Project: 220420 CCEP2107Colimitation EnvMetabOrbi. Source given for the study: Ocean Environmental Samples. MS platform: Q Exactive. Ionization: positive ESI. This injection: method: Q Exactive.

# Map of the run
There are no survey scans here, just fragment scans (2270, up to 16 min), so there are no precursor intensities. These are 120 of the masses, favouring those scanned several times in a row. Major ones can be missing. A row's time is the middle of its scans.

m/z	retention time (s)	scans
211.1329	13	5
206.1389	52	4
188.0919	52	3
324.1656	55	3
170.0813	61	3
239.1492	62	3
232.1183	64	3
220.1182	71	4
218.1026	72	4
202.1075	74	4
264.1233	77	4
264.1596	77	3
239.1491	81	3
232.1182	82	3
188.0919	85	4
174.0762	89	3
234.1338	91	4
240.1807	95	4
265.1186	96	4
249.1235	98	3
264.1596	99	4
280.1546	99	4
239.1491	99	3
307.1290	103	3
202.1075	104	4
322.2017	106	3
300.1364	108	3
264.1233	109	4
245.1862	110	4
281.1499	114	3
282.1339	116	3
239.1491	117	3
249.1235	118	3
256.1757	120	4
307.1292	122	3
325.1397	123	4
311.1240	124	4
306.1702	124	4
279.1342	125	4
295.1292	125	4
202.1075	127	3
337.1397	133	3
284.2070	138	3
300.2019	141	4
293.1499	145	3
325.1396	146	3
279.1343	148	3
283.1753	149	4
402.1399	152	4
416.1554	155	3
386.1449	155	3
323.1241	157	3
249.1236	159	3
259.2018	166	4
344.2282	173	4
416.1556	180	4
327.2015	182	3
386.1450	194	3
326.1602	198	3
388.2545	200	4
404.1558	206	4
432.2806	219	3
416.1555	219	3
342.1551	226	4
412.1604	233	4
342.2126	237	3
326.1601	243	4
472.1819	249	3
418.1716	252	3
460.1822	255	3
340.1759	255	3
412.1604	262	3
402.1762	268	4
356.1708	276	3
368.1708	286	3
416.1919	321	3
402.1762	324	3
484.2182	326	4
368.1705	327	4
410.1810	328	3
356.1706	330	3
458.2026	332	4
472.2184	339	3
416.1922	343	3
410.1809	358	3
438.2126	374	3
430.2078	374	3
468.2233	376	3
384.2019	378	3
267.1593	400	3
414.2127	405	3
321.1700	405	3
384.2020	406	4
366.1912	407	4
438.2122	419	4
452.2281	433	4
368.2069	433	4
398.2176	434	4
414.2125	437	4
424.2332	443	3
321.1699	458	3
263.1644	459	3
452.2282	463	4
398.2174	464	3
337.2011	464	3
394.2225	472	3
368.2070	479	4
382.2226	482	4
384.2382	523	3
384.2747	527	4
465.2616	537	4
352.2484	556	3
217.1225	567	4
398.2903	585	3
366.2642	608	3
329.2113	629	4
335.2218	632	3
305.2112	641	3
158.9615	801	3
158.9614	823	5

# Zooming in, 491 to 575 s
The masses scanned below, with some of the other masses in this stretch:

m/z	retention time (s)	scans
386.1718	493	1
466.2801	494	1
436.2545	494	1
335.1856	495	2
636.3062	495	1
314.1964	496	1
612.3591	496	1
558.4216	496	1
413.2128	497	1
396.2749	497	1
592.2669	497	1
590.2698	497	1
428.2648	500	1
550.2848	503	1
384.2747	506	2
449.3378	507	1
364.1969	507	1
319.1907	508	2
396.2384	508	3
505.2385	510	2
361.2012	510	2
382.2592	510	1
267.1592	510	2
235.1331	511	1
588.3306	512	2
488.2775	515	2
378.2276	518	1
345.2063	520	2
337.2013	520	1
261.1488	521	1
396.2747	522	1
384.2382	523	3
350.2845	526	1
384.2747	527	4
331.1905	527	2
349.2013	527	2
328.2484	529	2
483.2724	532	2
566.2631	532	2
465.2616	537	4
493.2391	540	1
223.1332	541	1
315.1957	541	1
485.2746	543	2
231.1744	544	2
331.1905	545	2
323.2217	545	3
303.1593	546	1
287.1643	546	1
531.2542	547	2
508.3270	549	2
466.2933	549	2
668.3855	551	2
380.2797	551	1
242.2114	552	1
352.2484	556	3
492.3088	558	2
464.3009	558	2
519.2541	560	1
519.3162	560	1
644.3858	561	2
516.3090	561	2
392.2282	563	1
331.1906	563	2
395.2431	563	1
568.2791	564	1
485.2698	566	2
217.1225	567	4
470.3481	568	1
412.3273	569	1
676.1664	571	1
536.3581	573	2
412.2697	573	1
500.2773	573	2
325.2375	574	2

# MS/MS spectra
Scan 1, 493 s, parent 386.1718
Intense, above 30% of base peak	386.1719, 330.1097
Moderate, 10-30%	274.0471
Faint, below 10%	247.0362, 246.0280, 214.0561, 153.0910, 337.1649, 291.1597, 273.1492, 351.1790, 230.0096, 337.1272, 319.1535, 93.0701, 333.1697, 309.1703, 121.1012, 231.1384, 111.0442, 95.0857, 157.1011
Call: Precursor loses C4H8 to 330.1097. Low-mass fragments fit 121.1012 C9H13+, 93.0701 C7H9+.

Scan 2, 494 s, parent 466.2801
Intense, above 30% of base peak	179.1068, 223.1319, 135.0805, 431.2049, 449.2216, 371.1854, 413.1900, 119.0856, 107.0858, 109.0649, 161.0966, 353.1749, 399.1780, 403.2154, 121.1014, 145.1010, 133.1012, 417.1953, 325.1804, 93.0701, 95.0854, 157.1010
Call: C25H40NO7+; most likely C25H36O7 as [M+NH4]+. No structure assigned. Estimated probability 0.83.
Fragment ions: 93.0701 C7H9+; 95.0854 C7H11+; 107.0858 C8H11+; 109.0649 C7H9O+; 119.0856 C9H11+; 121.1014 C9H13+; 133.1012 C10H13+; 135.0805 C9H11O+; 145.1010 C11H13+; 157.1010 C12H13+; 161.0966 C11H13O+; 179.1068 C11H15O2+; 353.1749 C22H25O4+; 371.1854 C22H27O5+

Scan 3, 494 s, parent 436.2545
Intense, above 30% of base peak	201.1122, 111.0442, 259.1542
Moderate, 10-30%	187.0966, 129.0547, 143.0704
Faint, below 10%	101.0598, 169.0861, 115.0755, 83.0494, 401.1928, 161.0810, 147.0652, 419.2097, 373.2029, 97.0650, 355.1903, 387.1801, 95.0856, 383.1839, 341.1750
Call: Likely (AA-BD)2 linear, O=C(O)CCCCC(=O)OCCCCOC(=O)CCCCC(=O)OCCCCO or a close isomer (C20H34O9, [M+NH4]+). Estimated probability 0.87.
Fragment ions: 83.0494 C5H7O+; 101.0598 C5H9O2+; 111.0442 C6H7O2+; 115.0755 C6H11O2+; 129.0547 C6H9O3+; 143.0704 C7H11O3+; 161.0810 C7H13O4+; 169.0861 C9H13O3+; 187.0966 C9H15O4+; 201.1122 C10H17O4+; 259.1542 C13H23O5+

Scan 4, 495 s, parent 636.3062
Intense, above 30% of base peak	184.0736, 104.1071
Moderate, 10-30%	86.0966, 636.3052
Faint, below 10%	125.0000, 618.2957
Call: Low-mass fragments fit 104.1071 C5H14NO+, 86.0966 C5H12N+. Often a marker: 104.1071 (choline); isomers are possible.

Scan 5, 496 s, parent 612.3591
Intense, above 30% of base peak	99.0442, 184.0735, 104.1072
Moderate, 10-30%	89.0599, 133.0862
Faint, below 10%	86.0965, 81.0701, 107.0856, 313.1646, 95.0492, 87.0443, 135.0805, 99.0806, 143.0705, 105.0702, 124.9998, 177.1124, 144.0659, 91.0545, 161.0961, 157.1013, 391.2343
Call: Low-mass fragments fit 133.0862 C6H13O3+, 107.0856 C8H11+, 104.1072 C5H14NO+, 99.0442 C5H7O2+, 95.0492 C6H7O+, 89.0599 C4H9O2+, 86.0965 C5H12N+, 81.0701 C6H9+. Often a marker: 133.0862 (polyethylene glycol unit), 104.1072 (choline), 89.0599 (polyethylene glycol unit); isomers are possible.

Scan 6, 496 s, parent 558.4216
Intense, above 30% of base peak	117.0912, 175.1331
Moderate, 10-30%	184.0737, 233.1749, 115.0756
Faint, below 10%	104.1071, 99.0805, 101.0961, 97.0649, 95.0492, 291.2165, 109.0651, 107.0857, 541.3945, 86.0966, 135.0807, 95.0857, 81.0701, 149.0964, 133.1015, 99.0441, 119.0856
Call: Tentatively PPG (9), CC(O)COC(C)COC(C)COC(C)COC(C)COC(C)COC(C)COC(C)COC(C)CO (C27H56O10, [M+NH4]+). Estimated probability 0.64. Likely class: Organooxygen compounds.
Ranked candidates for C27H56O10 [M+NH4]+: PPG (9), CC(O)COC(C)COC(C)COC(C)COC(C)COC(C)COC(C)COC(C)COC(C)CO, p=0.64; none of these, p=0.36
Fragment ions: 97.0649 C6H9O+; 99.0805 C6H11O+; 101.0961 C6H13O+; 115.0756 C6H11O2+; 117.0912 C6H13O2+; 175.1331 C9H19O3+; 233.1749 C12H25O4+

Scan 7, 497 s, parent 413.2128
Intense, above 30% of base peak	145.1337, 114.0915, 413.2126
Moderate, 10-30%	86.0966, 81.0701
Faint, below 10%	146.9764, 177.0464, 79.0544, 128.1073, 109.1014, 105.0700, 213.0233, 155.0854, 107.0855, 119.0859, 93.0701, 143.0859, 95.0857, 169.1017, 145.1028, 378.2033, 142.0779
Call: Low-mass fragments fit 145.1337 C7H17N2O+, 128.1073 C7H14NO+, 114.0915 C6H12NO+, 109.1014 C8H13+, 86.0966 C5H12N+, 81.0701 C6H9+, 79.0544 C6H7+. Often a marker: 86.0966 (leucine or isoleucine immonium); isomers are possible.

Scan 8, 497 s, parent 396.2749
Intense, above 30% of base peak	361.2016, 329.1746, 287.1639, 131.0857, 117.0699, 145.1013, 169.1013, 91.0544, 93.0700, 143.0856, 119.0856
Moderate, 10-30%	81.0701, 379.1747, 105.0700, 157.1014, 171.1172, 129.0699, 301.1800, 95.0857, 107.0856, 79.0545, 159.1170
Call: C22H38NO5+; most likely C22H34O5 as [M+NH4]+. No structure assigned. Estimated probability 0.90.
Fragment ions: 79.0545 C6H7+; 81.0701 C6H9+; 91.0544 C7H7+; 93.0700 C7H9+; 95.0857 C7H11+; 105.0700 C8H9+; 107.0856 C8H11+; 117.0699 C9H9+; 119.0856 C9H11+; 129.0699 C10H9+; 131.0857 C10H11+; 143.0856 C11H11+; 145.1013 C11H13+; 157.1014 C12H13+; 159.1170 C12H15+; 169.1013 C13H13+; 171.1172 C13H15+; 301.1800 C19H25O3+

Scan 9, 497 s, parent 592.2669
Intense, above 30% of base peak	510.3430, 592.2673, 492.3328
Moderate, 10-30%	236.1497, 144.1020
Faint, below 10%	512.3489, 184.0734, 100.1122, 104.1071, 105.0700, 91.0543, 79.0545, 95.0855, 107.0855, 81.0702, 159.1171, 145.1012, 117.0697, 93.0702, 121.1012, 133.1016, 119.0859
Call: Ion formula probably C28H44NNaO9P+. This spectrum alone may not be enough to confirm it. Some main peaks are unassigned, so the spectrum may be mixed.

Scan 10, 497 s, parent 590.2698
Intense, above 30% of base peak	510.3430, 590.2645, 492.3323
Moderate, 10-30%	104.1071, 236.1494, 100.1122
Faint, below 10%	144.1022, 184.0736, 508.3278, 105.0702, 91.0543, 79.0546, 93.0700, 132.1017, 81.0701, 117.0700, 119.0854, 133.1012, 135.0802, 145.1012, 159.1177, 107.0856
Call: Low-mass fragments fit 144.1022 C7H14NO2+, 105.0702 C8H9+, 104.1071 C5H14NO+, 100.1122 C6H14N+, 91.0543 C7H7+. Often a marker: 104.1071 (choline); isomers are possible.

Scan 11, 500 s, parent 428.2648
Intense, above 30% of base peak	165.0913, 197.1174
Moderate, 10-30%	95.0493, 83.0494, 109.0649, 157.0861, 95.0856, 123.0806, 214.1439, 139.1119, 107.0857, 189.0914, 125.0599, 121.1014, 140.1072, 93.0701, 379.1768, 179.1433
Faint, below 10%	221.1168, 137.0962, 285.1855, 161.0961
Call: C22H38NO7+; most likely C22H37NO7 as [M+H]+. No structure assigned. Estimated probability 0.89.
Fragment ions: 83.0494 C5H7O+; 93.0701 C7H9+; 95.0493 C6H7O+; 95.0856 C7H11+; 107.0857 C8H11+; 109.0649 C7H9O+; 121.1014 C9H13+; 123.0806 C8H11O+; 125.0599 C7H9O2+; 137.0962 C9H13O+; 139.1119 C9H15O+; 140.1072 C8H14NO+; 157.0861 C8H13O3+; 161.0961 C11H13O+; 165.0913 C10H13O2+; 179.1433 C12H19O+; 189.0914 C12H13O2+; 197.1174 C11H17O3+; 214.1439 C11H20NO3+; 221.1168 C13H17O3+; 285.1855 C19H25O2+

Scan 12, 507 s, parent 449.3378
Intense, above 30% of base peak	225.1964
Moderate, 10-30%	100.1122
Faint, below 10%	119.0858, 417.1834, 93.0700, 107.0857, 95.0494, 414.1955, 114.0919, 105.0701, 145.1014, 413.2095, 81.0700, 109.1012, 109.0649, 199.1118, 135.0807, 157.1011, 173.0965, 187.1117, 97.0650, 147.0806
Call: Ion formula probably C26H45N2O4+. Another ion of the same compound would help confirm this. Estimated probability 0.57.
Fragment ions: 81.0700 C6H9+; 93.0700 C7H9+; 95.0494 C6H7O+; 97.0650 C6H9O+; 100.1122 C6H14N+; 105.0701 C8H9+; 107.0857 C8H11+; 109.0649 C7H9O+; 109.1012 C8H13+; 114.0919 C6H12NO+; 119.0858 C9H11+; 135.0807 C9H11O+; 145.1014 C11H13+; 147.0806 C10H11O+; 157.1011 C12H13+; 173.0965 C12H13O+; 187.1117 C13H15O+; 199.1118 C14H15O+; 225.1964 C13H25N2O+

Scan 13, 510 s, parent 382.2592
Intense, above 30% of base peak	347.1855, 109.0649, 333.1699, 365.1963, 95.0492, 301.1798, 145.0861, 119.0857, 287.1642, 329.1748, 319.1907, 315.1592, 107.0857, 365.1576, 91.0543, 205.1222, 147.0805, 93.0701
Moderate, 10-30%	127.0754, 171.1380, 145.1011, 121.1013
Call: C21H36NO5+; most likely C21H32O5 as [M+NH4]+. No structure assigned. Estimated probability 0.82.
Fragment ions: 91.0543 C7H7+; 93.0701 C7H9+; 95.0492 C6H7O+; 107.0857 C8H11+; 109.0649 C7H9O+; 119.0857 C9H11+; 121.1013 C9H13+; 127.0754 C7H11O2+; 145.0861 C7H13O3+; 145.1011 C11H13+; 147.0805 C10H11O+; 171.1380 C10H19O2+; 205.1222 C13H17O2+; 287.1642 C18H23O3+; 301.1798 C19H25O3+; 319.1907 C19H27O4+

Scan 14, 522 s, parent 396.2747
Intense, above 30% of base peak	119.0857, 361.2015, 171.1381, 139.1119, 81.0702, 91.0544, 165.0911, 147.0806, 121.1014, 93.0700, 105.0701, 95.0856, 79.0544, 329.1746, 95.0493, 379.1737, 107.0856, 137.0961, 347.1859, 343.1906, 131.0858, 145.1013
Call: C22H38NO5+; most likely C22H34O5 as [M+NH4]+. No structure assigned. Estimated probability 0.92.
Fragment ions: 79.0544 C6H7+; 81.0702 C6H9+; 91.0544 C7H7+; 93.0700 C7H9+; 95.0493 C6H7O+; 95.0856 C7H11+; 105.0701 C8H9+; 107.0856 C8H11+; 119.0857 C9H11+; 121.1014 C9H13+; 131.0858 C10H11+; 137.0961 C9H13O+; 139.1119 C9H15O+; 145.1013 C11H13+; 147.0806 C10H11O+; 165.0911 C10H13O2+; 171.1381 C10H19O2+

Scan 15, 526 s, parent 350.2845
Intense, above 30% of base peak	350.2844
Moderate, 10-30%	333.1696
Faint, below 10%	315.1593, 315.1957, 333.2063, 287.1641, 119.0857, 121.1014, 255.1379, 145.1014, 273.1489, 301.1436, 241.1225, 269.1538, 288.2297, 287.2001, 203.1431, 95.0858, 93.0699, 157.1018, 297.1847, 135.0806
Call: Low-mass fragments fit 157.1018 C12H13+, 145.1014 C11H13+, 135.0806 C9H11O+, 121.1014 C9H13+, 119.0857 C9H11+, 95.0858 C7H11+, 93.0699 C7H9+.

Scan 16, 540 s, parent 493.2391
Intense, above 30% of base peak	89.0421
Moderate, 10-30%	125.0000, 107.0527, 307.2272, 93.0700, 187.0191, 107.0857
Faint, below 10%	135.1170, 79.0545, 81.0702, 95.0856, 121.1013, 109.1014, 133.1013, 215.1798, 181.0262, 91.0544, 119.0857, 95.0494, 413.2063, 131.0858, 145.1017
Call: Low-mass fragments fit 135.1170 C10H15+, 133.1013 C10H13+, 121.1013 C9H13+, 109.1014 C8H13+, 107.0857 C8H11+, 95.0856 C7H11+, 93.0700 C7H9+, 81.0702 C6H9+, 79.0545 C6H7+.

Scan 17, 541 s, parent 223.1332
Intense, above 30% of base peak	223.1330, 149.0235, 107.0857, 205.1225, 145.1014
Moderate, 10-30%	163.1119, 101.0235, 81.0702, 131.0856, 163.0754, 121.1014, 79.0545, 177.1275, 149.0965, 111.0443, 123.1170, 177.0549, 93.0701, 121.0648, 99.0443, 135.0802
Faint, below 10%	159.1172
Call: Composition C13H19O3+; not identified further. Estimated probability 0.99.
Fragment ions: 79.0545 C6H7+; 81.0702 C6H9+; 93.0701 C7H9+; 99.0443 C5H7O2+; 101.0235 C4H5O3+; 107.0857 C8H11+; 111.0443 C6H7O2+; 121.0648 C8H9O+; 121.1014 C9H13+; 123.1170 C9H15+; 131.0856 C10H11+; 135.0802 C9H11O+; 145.1014 C11H13+; 149.0965 C10H13O+; 159.1172 C12H15+; 163.0754 C10H11O2+; 163.1119 C11H15O+; 177.1275 C12H17O+; 205.1225 C13H17O2+; 223.1330 C13H19O3+ precursor

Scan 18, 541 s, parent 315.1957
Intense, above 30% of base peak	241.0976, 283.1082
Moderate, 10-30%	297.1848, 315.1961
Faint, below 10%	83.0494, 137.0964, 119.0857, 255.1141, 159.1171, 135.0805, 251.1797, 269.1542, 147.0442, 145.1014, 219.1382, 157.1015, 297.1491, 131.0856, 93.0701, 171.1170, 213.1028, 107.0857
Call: Composition C20H27O3+; not identified further. Some main peaks are unassigned, so the spectrum may be mixed.

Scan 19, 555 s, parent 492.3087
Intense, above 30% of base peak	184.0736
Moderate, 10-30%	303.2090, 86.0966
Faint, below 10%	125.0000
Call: A weak lead: LPC 16:2, C24H46NO7P, [M+H]+. Estimated probability 0.57.
Fragment ions: 86.0966 C5H12N+; 125.0000 C2H6O4P+; 184.0736 C5H15NO4P+; 303.2090 C16H32O3P+

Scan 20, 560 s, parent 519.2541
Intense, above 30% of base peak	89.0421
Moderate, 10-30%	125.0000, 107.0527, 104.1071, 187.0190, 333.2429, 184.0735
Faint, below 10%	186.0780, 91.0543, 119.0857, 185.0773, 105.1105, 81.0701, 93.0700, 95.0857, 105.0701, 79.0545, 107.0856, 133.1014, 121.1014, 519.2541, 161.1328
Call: Ion formula probably C25H44O7PS+. Estimated probability 0.70.
Fragment ions: 79.0545 C6H7+; 81.0701 C6H9+; 89.0421 C4H9S+; 91.0543 C7H7+; 93.0700 C7H9+; 95.0857 C7H11+; 105.0701 C8H9+; 107.0527 C4H11OS+; 107.0856 C8H11+; 119.0857 C9H11+; 121.1014 C9H13+; 125.0000 C2H6O4P+; 133.1014 C10H13+; 161.1328 C12H17+; 333.2429 C21H33O3+; 519.2541 C25H44O7PS+ precursor

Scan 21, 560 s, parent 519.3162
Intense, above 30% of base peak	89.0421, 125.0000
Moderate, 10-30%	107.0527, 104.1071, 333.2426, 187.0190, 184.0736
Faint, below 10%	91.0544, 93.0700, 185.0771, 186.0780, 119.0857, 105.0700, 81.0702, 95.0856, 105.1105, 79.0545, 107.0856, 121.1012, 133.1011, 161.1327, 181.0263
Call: Low-mass fragments fit 133.1011 C10H13+, 121.1012 C9H13+, 119.0857 C9H11+, 107.0856 C8H11+, 105.0700 C8H9+, 104.1071 C5H14NO+, 95.0856 C7H11+, 93.0700 C7H9+, 91.0544 C7H7+, 81.0702 C6H9+, 79.0545 C6H7+. Often a marker: 104.1071 (choline); isomers are possible.

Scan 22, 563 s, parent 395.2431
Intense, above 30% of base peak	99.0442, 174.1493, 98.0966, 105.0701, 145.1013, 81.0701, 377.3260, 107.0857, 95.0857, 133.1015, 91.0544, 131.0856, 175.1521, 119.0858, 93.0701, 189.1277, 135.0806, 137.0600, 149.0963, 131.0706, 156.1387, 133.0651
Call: C22H35O6+; most likely C22H34O6 as [M+H]+. No structure assigned. Estimated probability 0.88.
Fragment ions: 81.0701 C6H9+; 91.0544 C7H7+; 93.0701 C7H9+; 95.0857 C7H11+; 99.0442 C5H7O2+; 105.0701 C8H9+; 107.0857 C8H11+; 119.0858 C9H11+; 131.0706 C6H11O3+; 131.0856 C10H11+; 133.0651 C9H9O+; 133.1015 C10H13+; 135.0806 C9H11O+; 137.0600 C8H9O2+; 145.1013 C11H13+; 149.0963 C10H13O+; 189.1277 C13H17O+

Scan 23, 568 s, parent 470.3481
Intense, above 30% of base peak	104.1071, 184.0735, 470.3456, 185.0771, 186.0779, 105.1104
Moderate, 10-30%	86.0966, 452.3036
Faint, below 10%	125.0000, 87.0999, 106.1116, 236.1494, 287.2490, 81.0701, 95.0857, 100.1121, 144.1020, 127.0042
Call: Low-mass fragments fit 104.1071 C5H14NO+, 86.0966 C5H12N+. Often a marker: 104.1071 (choline); isomers are possible.

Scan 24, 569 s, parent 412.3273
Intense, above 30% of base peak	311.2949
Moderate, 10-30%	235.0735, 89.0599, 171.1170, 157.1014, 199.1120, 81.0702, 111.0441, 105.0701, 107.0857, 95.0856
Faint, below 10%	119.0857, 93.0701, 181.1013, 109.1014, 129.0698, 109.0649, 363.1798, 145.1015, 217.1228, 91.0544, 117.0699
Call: Composition C20H46NO7+; not identified further. A better scan would help confirm this. Some main peaks are unassigned, so the spectrum may be mixed.

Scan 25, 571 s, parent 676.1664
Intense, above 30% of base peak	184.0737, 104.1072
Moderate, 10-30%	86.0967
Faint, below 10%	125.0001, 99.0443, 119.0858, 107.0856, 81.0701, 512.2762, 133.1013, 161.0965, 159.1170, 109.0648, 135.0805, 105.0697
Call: Low-mass fragments fit 104.1072 C5H14NO+, 86.0967 C5H12N+. Often a marker: 104.1072 (choline); isomers are possible. Candidate ion formulas, none certain: C34H30NO14+ 0.62.

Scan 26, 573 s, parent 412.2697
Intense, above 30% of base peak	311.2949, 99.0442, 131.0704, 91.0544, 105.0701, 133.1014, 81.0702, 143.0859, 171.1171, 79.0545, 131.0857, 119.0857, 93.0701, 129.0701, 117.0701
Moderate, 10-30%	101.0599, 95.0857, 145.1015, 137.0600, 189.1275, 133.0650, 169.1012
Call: C22H38NO6+; most likely C22H34O6 as [M+NH4]+. No structure assigned. Estimated probability 0.97.
Fragment ions: 79.0545 C6H7+; 81.0702 C6H9+; 91.0544 C7H7+; 93.0701 C7H9+; 95.0857 C7H11+; 99.0442 C5H7O2+; 101.0599 C5H9O2+; 105.0701 C8H9+; 117.0701 C9H9+; 119.0857 C9H11+; 129.0701 C10H9+; 131.0704 C6H11O3+; 131.0857 C10H11+; 133.0650 C9H9O+; 133.1014 C10H13+; 137.0600 C8H9O2+; 143.0859 C11H11+; 145.1015 C11H13+; 169.1012 C13H13+; 171.1171 C13H15+; 189.1275 C13H17O+

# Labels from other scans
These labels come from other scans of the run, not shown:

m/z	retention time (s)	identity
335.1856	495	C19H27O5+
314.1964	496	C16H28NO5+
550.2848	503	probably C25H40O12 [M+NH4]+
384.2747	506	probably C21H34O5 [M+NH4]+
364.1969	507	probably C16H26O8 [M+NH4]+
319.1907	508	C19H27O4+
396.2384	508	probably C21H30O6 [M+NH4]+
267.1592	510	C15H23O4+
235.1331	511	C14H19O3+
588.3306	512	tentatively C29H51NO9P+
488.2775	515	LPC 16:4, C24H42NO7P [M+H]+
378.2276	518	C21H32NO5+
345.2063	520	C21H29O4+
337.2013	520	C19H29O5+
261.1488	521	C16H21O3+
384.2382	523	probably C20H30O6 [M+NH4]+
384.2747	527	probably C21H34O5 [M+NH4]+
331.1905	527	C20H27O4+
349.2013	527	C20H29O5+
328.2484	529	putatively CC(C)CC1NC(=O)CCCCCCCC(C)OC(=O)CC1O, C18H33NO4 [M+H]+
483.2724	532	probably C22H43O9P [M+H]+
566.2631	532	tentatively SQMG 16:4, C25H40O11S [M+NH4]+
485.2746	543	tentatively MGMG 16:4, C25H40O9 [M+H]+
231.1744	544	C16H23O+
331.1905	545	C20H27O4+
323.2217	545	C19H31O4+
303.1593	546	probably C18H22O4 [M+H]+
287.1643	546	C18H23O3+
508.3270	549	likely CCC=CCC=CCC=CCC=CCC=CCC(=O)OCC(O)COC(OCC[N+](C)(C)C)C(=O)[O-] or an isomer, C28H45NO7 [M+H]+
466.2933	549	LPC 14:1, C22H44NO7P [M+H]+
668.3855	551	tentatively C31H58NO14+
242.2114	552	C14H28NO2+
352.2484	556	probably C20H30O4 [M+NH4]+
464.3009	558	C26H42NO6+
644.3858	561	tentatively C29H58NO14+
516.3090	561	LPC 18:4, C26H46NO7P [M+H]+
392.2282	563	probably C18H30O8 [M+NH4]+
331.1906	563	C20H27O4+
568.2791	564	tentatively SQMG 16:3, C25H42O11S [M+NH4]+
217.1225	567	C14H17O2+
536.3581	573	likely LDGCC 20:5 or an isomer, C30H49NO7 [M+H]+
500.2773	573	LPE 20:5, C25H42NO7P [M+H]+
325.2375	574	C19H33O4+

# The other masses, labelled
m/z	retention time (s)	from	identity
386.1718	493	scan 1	unknown
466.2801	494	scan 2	probably C25H36O7 [M+NH4]+
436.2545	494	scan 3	likely (AA-BD)2 linear or an isomer, C20H34O9 [M+NH4]+, usually a lab contaminant
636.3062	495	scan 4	unknown
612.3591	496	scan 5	unknown
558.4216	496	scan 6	tentatively PPG (9), C27H56O10 [M+NH4]+, usually a lab contaminant
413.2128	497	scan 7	unknown
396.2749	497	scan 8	probably C22H34O5 [M+NH4]+
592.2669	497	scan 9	tentatively C28H44NNaO9P+ (the spectrum may be mixed)
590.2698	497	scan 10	unknown
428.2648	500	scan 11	probably C22H37NO7 [M+H]+
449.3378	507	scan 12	tentatively C26H45N2O4+
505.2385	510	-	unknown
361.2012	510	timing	probably [M+H-H2O]+ of the molecule that gives 396.2384 (C21H30O6)
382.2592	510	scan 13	probably C21H32O5 [M+NH4]+
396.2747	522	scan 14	probably C22H34O5 [M+NH4]+
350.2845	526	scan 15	unknown
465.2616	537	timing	probably [M+H-H2O]+ of the molecule that gives 483.2724 (C22H43O9P)
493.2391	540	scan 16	unknown
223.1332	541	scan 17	C13H19O3+
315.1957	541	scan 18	probably C20H27O3+ (the spectrum may be mixed)
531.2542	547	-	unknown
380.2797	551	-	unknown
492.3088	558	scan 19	tentatively LPC 16:2, C24H46NO7P [M+H]+
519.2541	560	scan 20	tentatively C25H44O7PS+
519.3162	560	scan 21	unknown
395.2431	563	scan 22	probably C22H34O6 [M+H]+
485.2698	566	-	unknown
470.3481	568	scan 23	unknown
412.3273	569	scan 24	probably C20H46NO7+ (the spectrum may be mixed)
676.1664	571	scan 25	unknown
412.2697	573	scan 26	probably C22H34O6 [M+NH4]+

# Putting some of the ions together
- At 508 s, 2 masses probably come from one molecule, C21H30O6: 396.2384 [M+NH4]+ and 361.2012 [M+H-H2O]+.
- At 532 s, 2 masses probably come from one molecule, C22H43O9P: 483.2724 [M+H]+ and 465.2616 [M+H-H2O]+.